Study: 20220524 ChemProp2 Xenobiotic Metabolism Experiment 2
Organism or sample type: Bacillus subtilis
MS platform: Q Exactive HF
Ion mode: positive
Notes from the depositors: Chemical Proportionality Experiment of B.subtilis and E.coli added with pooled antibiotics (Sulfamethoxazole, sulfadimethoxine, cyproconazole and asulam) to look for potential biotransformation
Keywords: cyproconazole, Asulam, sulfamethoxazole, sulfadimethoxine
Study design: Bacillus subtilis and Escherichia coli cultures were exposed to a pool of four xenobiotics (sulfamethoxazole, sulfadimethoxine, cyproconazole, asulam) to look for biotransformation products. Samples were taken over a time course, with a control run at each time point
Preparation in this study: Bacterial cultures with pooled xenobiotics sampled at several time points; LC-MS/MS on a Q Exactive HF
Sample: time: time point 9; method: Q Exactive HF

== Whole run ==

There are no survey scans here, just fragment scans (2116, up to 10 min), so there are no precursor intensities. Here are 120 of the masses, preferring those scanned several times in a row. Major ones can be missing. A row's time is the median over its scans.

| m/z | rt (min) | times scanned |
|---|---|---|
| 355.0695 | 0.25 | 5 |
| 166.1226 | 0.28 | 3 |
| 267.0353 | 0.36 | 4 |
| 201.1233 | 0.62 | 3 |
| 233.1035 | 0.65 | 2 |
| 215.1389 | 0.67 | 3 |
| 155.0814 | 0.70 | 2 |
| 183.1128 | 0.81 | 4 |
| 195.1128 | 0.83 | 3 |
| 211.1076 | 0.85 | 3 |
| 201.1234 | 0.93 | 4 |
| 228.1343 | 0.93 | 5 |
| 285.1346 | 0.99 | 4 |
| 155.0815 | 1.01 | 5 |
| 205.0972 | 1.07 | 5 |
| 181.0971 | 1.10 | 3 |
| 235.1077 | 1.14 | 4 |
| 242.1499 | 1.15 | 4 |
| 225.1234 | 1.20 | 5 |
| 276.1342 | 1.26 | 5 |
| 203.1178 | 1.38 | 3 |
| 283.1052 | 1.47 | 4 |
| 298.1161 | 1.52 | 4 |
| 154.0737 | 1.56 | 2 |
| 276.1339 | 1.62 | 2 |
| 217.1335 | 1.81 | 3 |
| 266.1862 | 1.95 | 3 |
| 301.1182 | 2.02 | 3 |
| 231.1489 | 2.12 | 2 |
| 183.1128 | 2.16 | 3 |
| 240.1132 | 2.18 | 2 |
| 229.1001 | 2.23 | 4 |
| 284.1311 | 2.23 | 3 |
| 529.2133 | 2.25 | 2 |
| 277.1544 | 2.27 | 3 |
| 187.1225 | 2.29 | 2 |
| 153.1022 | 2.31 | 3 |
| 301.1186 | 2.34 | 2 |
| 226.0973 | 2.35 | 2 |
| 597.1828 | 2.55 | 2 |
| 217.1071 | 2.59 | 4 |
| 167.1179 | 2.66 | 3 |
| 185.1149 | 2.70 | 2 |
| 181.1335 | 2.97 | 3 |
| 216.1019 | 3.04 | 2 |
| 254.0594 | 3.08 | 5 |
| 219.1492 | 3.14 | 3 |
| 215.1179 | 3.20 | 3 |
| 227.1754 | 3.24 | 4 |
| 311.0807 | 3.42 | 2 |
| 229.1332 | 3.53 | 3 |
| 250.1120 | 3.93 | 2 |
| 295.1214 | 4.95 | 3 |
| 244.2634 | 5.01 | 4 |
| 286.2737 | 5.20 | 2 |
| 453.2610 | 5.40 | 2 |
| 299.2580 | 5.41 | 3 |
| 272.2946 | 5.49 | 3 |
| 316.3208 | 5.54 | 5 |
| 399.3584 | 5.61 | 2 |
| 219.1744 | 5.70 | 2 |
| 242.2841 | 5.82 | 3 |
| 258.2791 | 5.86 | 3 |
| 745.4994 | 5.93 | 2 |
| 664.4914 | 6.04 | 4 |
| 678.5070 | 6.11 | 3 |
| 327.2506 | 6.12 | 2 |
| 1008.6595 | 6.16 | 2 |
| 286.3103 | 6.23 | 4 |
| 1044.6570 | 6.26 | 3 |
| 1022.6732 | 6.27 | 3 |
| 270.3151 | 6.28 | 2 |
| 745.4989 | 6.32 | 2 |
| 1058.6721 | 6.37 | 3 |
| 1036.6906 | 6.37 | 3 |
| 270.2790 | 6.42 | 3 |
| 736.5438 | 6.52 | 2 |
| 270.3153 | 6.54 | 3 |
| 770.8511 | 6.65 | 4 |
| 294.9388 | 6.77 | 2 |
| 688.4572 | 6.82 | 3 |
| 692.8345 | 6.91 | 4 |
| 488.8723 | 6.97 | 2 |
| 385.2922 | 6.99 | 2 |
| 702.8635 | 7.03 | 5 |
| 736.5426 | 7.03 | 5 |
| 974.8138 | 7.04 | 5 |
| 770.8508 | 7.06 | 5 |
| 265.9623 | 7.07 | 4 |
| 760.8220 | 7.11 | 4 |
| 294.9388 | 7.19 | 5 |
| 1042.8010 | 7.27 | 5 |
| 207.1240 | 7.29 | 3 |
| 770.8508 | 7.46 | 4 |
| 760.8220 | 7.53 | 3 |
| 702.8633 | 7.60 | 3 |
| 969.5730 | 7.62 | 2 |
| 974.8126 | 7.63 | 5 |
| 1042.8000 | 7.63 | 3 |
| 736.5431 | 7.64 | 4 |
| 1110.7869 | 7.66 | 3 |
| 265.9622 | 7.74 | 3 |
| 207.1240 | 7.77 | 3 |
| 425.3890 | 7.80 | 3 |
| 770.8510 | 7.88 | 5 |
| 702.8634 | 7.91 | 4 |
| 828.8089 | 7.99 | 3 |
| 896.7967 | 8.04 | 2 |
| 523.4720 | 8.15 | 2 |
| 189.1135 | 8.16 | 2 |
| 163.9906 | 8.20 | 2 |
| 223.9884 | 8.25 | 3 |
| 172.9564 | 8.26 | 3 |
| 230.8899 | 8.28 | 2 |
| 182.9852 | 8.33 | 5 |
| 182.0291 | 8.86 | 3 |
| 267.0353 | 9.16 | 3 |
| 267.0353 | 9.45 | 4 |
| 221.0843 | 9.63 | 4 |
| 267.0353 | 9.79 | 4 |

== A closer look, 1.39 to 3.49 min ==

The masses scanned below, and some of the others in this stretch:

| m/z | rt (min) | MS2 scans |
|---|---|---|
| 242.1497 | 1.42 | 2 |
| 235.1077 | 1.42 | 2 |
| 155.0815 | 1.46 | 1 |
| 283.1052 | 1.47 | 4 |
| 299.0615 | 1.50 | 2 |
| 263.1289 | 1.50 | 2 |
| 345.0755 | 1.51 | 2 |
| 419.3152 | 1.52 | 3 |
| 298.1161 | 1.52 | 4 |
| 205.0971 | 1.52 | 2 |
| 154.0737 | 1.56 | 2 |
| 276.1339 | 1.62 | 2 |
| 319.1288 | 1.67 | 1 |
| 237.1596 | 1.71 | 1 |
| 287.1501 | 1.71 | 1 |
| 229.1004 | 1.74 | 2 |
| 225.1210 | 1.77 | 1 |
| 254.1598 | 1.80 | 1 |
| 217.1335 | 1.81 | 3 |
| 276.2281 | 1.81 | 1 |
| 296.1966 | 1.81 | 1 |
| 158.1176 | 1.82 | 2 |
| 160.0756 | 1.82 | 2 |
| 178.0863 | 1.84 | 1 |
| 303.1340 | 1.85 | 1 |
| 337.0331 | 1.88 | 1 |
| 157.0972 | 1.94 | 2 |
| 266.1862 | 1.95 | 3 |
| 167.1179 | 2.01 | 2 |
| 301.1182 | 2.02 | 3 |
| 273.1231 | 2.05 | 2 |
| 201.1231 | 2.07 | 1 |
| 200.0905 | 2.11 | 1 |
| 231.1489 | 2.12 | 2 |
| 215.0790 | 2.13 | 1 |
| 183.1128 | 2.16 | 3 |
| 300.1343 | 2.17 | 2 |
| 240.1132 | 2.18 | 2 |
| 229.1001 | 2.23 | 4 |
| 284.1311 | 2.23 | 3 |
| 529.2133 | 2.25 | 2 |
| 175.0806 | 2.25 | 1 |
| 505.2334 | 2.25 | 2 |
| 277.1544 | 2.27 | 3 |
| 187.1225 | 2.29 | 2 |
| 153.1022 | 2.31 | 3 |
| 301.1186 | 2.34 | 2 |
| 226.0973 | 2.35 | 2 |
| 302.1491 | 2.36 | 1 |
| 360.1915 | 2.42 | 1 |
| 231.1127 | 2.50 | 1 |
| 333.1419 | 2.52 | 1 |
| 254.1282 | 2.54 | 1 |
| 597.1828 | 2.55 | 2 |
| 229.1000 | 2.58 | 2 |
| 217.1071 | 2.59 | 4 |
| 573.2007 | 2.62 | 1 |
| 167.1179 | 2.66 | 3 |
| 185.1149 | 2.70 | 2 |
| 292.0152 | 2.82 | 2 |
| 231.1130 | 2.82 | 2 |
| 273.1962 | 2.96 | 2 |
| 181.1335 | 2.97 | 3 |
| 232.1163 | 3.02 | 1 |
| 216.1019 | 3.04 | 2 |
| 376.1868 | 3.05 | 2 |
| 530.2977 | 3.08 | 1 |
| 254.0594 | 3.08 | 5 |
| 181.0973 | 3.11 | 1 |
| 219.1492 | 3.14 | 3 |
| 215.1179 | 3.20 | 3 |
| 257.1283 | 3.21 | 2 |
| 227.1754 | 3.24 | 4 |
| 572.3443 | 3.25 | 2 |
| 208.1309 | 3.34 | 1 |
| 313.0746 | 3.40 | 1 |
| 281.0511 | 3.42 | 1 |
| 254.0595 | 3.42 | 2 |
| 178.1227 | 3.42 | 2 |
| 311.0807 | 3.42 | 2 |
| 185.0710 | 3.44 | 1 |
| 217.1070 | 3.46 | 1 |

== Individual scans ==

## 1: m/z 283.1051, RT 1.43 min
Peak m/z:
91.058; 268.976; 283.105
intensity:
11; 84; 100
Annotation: Composition C14H16N2NaO3+; not identified further. This ion alone may not settle the call.

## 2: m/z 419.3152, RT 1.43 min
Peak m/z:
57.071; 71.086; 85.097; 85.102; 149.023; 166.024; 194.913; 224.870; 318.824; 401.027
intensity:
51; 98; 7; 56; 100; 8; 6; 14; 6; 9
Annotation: Likely formula C26H42O4 ([M+H]+, ion C26H43O4+).
Peaks:
- 57.071 C4H9+
- 71.086 C5H11+
- 85.102 C6H13+
- 149.023 C8H5O3+

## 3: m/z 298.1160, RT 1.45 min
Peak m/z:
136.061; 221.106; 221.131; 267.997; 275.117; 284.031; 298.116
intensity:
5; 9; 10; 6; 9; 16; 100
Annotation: Composition C14H17N3NaO3+; not identified further. This ion alone may not settle the call.

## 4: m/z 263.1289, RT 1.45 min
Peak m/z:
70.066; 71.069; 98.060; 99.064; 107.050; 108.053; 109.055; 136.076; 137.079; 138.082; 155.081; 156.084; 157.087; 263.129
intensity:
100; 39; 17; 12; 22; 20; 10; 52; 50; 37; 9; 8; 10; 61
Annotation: By mass alone: 107.050 C7H7O+, 98.060 C5H8NO+.

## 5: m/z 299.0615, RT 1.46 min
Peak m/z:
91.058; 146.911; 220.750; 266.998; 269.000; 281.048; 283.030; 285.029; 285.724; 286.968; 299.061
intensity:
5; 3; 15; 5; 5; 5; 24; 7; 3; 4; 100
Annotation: Likely metal adduct ion.

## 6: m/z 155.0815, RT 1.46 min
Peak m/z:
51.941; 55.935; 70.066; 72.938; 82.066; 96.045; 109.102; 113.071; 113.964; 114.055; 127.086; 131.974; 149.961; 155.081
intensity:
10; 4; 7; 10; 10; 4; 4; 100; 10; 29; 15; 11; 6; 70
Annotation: Likely formula C7H10N2O2 ([M+H]+, ion C7H11N2O2+).
Peaks:
- 70.066 C4H8N+
- 82.066 C5H8N+
- 96.045 C5H6NO+
- 113.071 C5H9N2O+
- 114.055 C5H8NO2+
- 127.086 C6H11N2O+
- 155.081 C7H11N2O2+ (precursor)

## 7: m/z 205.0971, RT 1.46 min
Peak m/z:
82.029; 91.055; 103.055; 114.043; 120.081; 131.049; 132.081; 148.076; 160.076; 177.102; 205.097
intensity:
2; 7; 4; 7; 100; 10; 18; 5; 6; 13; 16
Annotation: [M+H]+ of C11H12N2O2; a weak lead is O=C1CNC(=O)C(Cc2ccccc2)N1 or something close to it. Likely class: Carboxylic acids and derivatives.
Peaks:
- 91.055 C7H7+
- 120.081 C8H10N+
- 131.049 C9H7O+
- 132.081 C9H10N+
- 148.076 C9H10NO+
- 160.076 C10H10NO+
- 177.102 C10H13N2O+
- 205.097 C11H13N2O2+ (precursor)

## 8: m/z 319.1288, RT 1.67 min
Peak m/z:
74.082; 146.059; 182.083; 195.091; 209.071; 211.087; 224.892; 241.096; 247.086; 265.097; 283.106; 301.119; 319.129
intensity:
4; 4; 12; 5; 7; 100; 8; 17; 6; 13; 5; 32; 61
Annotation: Likely formula C16H18N2O5 ([M+H]+, ion C16H19N2O5+).
Candidates for C16H18N2O5 [M+H]+, with the chance of each:
- 1-(1H-perimidin-2-yl)pentane-1,2,3,4,5-pentol, OCC(O)C(O)C(O)C(O)C1=Nc2cccc3cccc(c23)N1, p=0.16
- 1-(9H-pyrido[3,4-b]indol-1-yl)pentane-1,2,3,4,5-pentol, OCC(O)C(O)C(O)C(O)c1nccc2c1[nH]c1ccccc12 (in silico), p=0.13
- 1-(1H-benzo[f]benzimidazol-2-yl)pentane-1,2,3,4,5-pentol, OCC(O)C(O)C(O)C(O)c1nc2cc3ccccc3cc2[nH]1, p=0.13
- OCc1cc2c([nH]c3ccccc32)c(C(O)C(O)C(O)CO)n1, p=0.06
- something else, p=0.52
Peaks:
- 182.083 C12H10N2+•
- 195.091 C13H11N2+
- 209.071 C13H9N2O+
- 211.087 C13H11N2O+
- 247.086 C16H11N2O+
- 265.097 C16H13N2O2+
- 301.119 C16H17N2O4+
- 319.129 C16H19N2O5+ (precursor)

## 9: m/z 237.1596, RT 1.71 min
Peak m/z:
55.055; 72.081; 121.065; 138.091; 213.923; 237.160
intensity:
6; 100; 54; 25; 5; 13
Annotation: Likely formula C13H20N2O2 ([M+H]+, ion C13H21N2O2+). Likely class: Carboxylic acids and derivatives.
Candidates for C13H20N2O2 [M+H]+, with the chance of each:
- 2-amino-N-[2-(4-hydroxyphenyl)ethyl]-3-methylbutanamide, CC(C)C(N)C(=O)NCCc1ccc(O)cc1 (in silico), p=0.20
- something else, p=0.80
Peaks:
- 55.055 C4H7+
- 72.081 C4H10N+
- 121.065 C8H9O+
- 138.091 C8H12NO+
- 237.160 C13H21N2O2+ (precursor)

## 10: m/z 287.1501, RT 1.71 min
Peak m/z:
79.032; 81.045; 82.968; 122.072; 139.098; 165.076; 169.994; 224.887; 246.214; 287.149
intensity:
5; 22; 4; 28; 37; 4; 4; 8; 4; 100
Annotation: Likely formula C15H18N4O2 ([M+H]+, ion C15H19N4O2+).
Candidates for C15H18N4O2 [M+H]+, with the chance of each:
- Cc1ncc(CNC(=O)C(O)Cc2ccccc2)c(N)n1 (in silico), p=0.23
- something else, p=0.77
Peaks:
- 81.045 C4H5N2+
- 122.072 C6H8N3+
- 139.098 C6H11N4+
- 287.149 C15H19N4O2+ (precursor)

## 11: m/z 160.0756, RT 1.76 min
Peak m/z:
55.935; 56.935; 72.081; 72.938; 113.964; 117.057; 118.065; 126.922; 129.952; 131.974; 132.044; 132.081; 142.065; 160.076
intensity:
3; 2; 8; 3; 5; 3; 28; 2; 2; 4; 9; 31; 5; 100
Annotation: Composition C10H10NO+; not identified further.
Peaks:
- 118.065 C8H8N+
- 132.044 C8H6NO+
- 132.081 C9H10N+
- 142.065 C10H8N+
- 160.076 C10H10NO+ (precursor)

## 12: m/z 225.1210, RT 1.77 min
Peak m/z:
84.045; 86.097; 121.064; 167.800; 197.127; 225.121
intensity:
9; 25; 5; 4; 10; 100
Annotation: Composition C9H18N2NaO3+; not identified further. This ion alone may not settle the call.
Peaks:
- 84.045 C4H6NO+
- 86.097 C5H12N+
- 121.064 C8H9O+
- 197.127 C8H18N2NaO2+
- 225.121 C9H18N2NaO3+ (precursor)

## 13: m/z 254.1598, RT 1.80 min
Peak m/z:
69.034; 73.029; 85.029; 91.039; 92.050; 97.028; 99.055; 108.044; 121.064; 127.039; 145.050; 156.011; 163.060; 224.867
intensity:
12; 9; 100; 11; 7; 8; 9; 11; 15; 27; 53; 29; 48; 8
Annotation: Likely formula C10H20O6 ([M+NH4]+, ion C10H24NO6+).
Candidates for C10H20O6 [M+NH4]+, with the chance of each:
- Butyl-a-glucopyranoside, CCCCOC1OC(CO)C(O)C(O)C1O, p=0.29
- 2-butan-2-yloxy-6-(hydroxymethyl)oxane-3,4,5-triol, CCC(C)OC1OC(CO)C(O)C(O)C1O, p=0.09
- 2-(hydroxymethyl)-6-(2-methylpropoxy)oxane-3,4,5-triol, CC(C)COC1OC(CO)C(O)C(O)C1O, p=0.07
- n-butyl-beta-d-fructopyranoside, CCCCOC1(CO)OCC(O)C(O)C1O, p=0.03
- something else, p=0.52
Peaks:
- 69.034 C4H5O+
- 73.029 C3H5O2+
- 85.029 C4H5O2+
- 91.039 C3H7O3+
- 97.028 C5H5O2+
- 121.064 C8H9O+
- 127.039 C6H7O3+

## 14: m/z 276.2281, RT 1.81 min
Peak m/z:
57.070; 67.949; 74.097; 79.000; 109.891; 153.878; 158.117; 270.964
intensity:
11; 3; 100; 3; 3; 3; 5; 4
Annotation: By mass alone: 74.097 C4H12N+, 57.070 C4H9+.

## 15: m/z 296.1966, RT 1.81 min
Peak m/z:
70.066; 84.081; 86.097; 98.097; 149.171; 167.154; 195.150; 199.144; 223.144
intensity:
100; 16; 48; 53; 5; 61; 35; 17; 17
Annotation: Level 4: C15H25N3O3 | [M+H]+.
Peaks:
- 70.066 C4H8N+
- 84.081 C5H10N+
- 86.097 C5H12N+
- 98.097 C6H12N+
- 167.154 C10H19N2+
- 195.150 C11H19N2O+
- 199.144 C10H19N2O2+
- 223.144 C12H19N2O2+

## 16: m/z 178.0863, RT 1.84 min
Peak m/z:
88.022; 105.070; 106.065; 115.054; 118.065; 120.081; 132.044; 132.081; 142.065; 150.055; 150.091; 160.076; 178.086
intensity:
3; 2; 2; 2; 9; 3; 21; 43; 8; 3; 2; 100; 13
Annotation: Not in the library, but it fragments like 2-Hydroxy-N-phenylpropanamide (CC(O)C(=O)Nc1ccccc1) offset by +12.0000 = +C. Formula C10H11NO2, [M+H]+. The formula is firmer than the structure.
Peaks:
- 105.070 C8H9+
- 106.065 C7H8N+
- 115.054 C9H7+
- 118.065 C8H8N+
- 120.081 C8H10N+
- 132.044 C8H6NO+
- 132.081 C9H10N+
- 160.076 C10H10NO+
- 178.086 C10H12NO2+ (precursor)

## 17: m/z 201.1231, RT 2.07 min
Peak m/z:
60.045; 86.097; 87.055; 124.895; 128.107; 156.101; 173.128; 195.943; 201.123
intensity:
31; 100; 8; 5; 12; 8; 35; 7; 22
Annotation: Likely formula C9H16N2O3 ([M+H]+, ion C9H17N2O3+). Likely class: Carboxylic acids and derivatives.
Candidates for C9H16N2O3 [M+H]+, with the chance of each:
- Cyclo-(Ile-Ser), CCC(C)C1NC(=O)C(CO)NC1=O, p=0.20
- CC(C)CC1N=C(O)C(CO)N=C1O, p=0.19
- something else, p=0.61
Peaks:
- 60.045 C2H6NO+
- 86.097 C5H12N+
- 87.055 C3H7N2O+
- 128.107 C7H14NO+
- 173.128 C8H17N2O2+
- 201.123 C9H17N2O3+ (precursor)

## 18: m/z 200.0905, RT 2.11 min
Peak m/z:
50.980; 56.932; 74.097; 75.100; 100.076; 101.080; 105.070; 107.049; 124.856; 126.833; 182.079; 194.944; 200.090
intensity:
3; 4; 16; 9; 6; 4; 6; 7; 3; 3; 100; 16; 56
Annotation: Tentative composition C12H11N2O+. What was isolated is the M+1 isotope of that ion.

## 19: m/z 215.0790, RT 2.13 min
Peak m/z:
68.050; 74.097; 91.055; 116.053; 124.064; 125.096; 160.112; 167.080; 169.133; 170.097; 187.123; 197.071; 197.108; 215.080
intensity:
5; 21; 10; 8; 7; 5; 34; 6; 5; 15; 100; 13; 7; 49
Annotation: Composition C10H12N2NaO2+; not identified further. This ion alone may not settle the call. Some main peaks are unassigned, so the spectrum may be mixed.

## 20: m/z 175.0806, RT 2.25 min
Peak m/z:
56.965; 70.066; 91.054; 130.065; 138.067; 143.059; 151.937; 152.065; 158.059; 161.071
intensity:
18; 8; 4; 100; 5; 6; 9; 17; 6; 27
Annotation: Unassigned.

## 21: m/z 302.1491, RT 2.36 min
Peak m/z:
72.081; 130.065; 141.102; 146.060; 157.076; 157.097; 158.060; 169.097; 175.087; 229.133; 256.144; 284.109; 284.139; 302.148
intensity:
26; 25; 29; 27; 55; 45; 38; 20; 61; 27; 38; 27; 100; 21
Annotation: [M+H]+ of C16H19N3O3; a weak lead is CC(C)C1NC(=O)C2CC3(O)c4ccccc4NC3N2C1=O or something close to it.
Peaks:
- 72.081 C4H10N+
- 130.065 C9H8N+
- 141.102 C7H13N2O+
- 146.060 C9H8NO+
- 157.076 C10H9N2+
- 157.097 C7H13N2O2+
- 158.060 C10H8NO+
- 169.097 C8H13N2O2+
- 175.087 C10H11N2O+
- 229.133 C14H17N2O+
- 256.144 C15H18N3O+
- 284.139 C16H18N3O2+
- 302.148 C16H20N3O3+ (precursor)

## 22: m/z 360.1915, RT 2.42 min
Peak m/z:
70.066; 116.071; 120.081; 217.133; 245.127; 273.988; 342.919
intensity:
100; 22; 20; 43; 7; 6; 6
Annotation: [M+H]+ of C19H25N3O4; probably Pro-Phe-Pro, O=C(NC(Cc1ccccc1)C(=O)N1CCCC1C(=O)O)C1CCCN1 or a near isomer. Likely class: Polypeptides.
Peaks:
- 70.066 C4H8N+
- 116.071 C5H10NO2+
- 120.081 C8H10N+
- 217.133 C13H17N2O+

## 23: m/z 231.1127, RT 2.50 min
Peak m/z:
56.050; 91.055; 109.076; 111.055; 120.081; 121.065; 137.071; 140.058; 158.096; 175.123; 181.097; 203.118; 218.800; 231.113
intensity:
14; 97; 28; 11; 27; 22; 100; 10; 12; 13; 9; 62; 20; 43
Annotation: Likely formula C13H14N2O2 ([M+H]+, ion C13H15N2O2+).
Candidates for C13H14N2O2 [M+H]+, with the chance of each:
- 6-benzyl-4,7-diazaspiro[2.5]octane-5,8-dione, O=C1NC2(CC2)C(=O)NC1Cc1ccccc1, p=0.11
- 3-benzyl-6-ethylidenepiperazine-2,5-dione, CC=C1NC(=O)C(Cc2ccccc2)NC1=O (in silico), p=0.08
- Streptodiketopiperazine B, C=C1NC(=O)C(Cc2ccccc2)N(C)C1=O, p=0.03
- something else, p=0.78
Peaks:
- 56.050 C3H6N+
- 91.055 C7H7+
- 109.076 C6H9N2+
- 111.055 C5H7N2O+
- 120.081 C8H10N+
- 121.065 C8H9O+
- 137.071 C7H9N2O+
- 158.096 C11H12N+
- 175.123 C11H15N2+
- 181.097 C9H13N2O2+
- 203.118 C12H15N2O+
- 231.113 C13H15N2O2+ (precursor)

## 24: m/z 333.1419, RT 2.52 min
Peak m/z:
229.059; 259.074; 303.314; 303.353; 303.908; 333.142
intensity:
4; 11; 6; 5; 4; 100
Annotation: Composition C15H22N2NaO5+; not identified further. This ion alone may not settle the call.

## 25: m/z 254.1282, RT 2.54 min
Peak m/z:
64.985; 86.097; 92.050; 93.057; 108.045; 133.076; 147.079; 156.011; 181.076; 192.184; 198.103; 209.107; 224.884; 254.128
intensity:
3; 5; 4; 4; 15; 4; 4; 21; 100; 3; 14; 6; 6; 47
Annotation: Likely formula C15H15N3O ([M+H]+, ion C15H16N3O+). This scan alone may not settle the call.
Candidates for C15H15N3O [M+H]+, with the chance of each:
- CCC(=O)NCc1nccc2c1[nH]c1ccccc12 (in silico), p=0.14
- something else, p=0.86
Peaks:
- 108.045 C6H6NO+
- 133.076 C8H9N2+
- 181.076 C12H9N2+
- 198.103 C12H12N3+
- 209.107 C14H13N2+
- 254.128 C15H16N3O+ (precursor)

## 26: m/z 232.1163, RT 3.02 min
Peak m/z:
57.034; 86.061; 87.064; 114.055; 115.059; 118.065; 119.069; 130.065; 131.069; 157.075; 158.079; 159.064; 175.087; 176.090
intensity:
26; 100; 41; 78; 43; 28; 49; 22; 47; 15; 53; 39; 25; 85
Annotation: Composition C13H15N2O2+; not identified further. What was isolated is the M+1 isotope of that ion.

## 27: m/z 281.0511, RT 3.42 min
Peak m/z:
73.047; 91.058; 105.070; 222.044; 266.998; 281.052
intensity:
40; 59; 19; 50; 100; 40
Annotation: Likely siloxane background ion. This scan alone may not settle the call.

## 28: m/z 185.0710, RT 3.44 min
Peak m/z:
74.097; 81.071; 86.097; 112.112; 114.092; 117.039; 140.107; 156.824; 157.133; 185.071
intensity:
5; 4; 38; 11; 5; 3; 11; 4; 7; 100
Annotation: By mass alone: 74.097 C4H12N+.

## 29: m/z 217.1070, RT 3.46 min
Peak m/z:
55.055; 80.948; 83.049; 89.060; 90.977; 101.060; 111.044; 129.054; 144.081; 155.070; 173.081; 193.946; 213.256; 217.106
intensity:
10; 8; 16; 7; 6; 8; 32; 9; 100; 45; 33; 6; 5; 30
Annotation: Tentative composition C10H17O5+.
Peaks:
- 55.055 C4H7+
- 83.049 C5H7O+
- 89.060 C4H9O2+
- 101.060 C5H9O2+
- 111.044 C6H7O2+
- 129.054 C6H9O3+
- 155.070 C8H11O3+
- 173.081 C8H13O4+
- 217.106 C10H17O5+ (precursor)

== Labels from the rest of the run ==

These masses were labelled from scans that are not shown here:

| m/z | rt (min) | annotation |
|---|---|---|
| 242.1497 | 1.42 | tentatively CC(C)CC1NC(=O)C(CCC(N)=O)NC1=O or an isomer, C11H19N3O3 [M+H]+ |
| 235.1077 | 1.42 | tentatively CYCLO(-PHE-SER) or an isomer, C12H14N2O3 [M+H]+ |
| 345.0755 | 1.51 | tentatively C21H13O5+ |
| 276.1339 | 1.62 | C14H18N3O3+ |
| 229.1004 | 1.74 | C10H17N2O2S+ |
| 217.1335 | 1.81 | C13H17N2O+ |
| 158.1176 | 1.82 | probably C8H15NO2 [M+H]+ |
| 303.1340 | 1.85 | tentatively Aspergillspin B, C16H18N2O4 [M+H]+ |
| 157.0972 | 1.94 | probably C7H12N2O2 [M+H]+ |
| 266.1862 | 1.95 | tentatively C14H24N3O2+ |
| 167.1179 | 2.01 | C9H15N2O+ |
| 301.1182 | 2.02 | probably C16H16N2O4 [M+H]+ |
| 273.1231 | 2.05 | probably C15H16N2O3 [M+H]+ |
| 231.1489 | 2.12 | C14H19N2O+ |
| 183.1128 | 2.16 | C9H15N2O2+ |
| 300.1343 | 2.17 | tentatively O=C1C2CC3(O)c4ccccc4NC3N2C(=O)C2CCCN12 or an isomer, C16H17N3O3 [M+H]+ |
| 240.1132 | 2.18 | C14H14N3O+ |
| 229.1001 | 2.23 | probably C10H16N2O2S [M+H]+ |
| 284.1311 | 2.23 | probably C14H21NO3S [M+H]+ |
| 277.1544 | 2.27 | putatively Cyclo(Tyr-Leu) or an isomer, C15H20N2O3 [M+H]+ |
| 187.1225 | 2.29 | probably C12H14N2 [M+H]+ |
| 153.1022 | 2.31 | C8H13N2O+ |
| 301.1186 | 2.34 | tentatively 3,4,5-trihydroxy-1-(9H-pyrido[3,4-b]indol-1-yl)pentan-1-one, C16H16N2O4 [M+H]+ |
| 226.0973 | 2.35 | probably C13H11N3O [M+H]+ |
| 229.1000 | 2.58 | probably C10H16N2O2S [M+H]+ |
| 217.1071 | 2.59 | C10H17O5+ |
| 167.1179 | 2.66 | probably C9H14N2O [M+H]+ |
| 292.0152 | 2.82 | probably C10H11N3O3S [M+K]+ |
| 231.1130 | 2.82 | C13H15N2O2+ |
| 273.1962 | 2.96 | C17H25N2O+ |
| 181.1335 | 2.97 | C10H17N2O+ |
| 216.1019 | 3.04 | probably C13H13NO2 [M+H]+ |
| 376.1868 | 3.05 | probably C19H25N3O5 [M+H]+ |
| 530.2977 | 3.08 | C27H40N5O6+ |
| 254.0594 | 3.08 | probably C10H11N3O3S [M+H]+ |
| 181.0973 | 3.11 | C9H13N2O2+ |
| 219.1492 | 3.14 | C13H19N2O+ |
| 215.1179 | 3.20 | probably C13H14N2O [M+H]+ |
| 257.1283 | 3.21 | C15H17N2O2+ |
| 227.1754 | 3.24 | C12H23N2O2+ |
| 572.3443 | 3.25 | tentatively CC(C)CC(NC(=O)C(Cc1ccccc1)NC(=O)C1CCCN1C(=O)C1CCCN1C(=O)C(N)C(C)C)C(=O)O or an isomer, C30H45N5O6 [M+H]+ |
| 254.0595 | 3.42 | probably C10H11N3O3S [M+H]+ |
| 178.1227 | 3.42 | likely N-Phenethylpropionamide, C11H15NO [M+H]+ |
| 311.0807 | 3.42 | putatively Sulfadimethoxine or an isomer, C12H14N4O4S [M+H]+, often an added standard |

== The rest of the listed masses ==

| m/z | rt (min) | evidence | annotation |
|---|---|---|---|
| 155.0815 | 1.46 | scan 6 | probably C7H10N2O2 [M+H]+ |
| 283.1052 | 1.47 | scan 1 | probably C14H16N2NaO3+ |
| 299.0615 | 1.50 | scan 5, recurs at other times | probably a metal adduct ion (perhaps background, or a peak's tail) |
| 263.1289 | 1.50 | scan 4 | unassigned |
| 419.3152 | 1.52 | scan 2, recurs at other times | probably C26H42O4 [M+H]+ (perhaps background, or a peak's tail) |
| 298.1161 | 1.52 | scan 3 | probably C14H17N3NaO3+ |
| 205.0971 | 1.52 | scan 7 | tentatively O=C1CNC(=O)C(Cc2ccccc2)N1 or an isomer, C11H12N2O2 [M+H]+ |
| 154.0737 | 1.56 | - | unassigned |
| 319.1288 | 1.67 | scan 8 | probably C16H18N2O5 [M+H]+ |
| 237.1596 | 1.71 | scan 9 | probably C13H20N2O2 [M+H]+ |
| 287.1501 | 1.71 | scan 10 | probably C15H18N4O2 [M+H]+ |
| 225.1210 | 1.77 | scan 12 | probably C9H18N2NaO3+ |
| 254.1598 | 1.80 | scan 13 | probably C10H20O6 [M+NH4]+ |
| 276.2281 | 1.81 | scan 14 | unassigned |
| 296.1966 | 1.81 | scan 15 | probably C15H25N3O3 [M+H]+ |
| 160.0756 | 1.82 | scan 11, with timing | probably [M+H-H2O]+ of the molecule that gives 178.0863 (C10H11NO2) |
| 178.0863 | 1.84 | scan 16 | probably C10H11NO2 [M+H]+ |
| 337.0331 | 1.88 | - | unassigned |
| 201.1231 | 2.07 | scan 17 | probably C9H16N2O3 [M+H]+ |
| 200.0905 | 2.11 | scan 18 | perhaps an isotope peak of C12H11N2O+ |
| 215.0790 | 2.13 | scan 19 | probably C10H12N2NaO2+ (the spectrum may be mixed) |
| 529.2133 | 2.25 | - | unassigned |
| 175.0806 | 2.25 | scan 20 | unassigned |
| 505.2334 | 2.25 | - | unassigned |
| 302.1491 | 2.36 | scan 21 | tentatively CC(C)C1NC(=O)C2CC3(O)c4ccccc4NC3N2C1=O or an isomer, C16H19N3O3 [M+H]+ |
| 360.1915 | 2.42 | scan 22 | likely Pro-Phe-Pro or an isomer, C19H25N3O4 [M+H]+ |
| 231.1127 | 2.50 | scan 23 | probably C13H14N2O2 [M+H]+ |
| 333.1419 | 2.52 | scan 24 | probably C15H22N2NaO5+ |
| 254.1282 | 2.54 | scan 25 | probably C15H15N3O [M+H]+ |
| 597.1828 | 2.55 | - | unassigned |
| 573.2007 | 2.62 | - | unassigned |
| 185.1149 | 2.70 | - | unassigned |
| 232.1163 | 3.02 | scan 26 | perhaps an isotope peak of C13H15N2O2+ |
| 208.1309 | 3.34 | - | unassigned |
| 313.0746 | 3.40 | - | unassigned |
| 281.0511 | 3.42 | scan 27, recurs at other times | probably a siloxane background ion (perhaps background, or a peak's tail) |
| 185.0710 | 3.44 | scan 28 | unassigned |
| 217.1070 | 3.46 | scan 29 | tentatively C10H17O5+ |

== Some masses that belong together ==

- At 1.84 min, 2 masses probably come from one molecule, C10H11NO2: 178.0863 [M+H]+ and 160.0756 [M+H-H2O]+.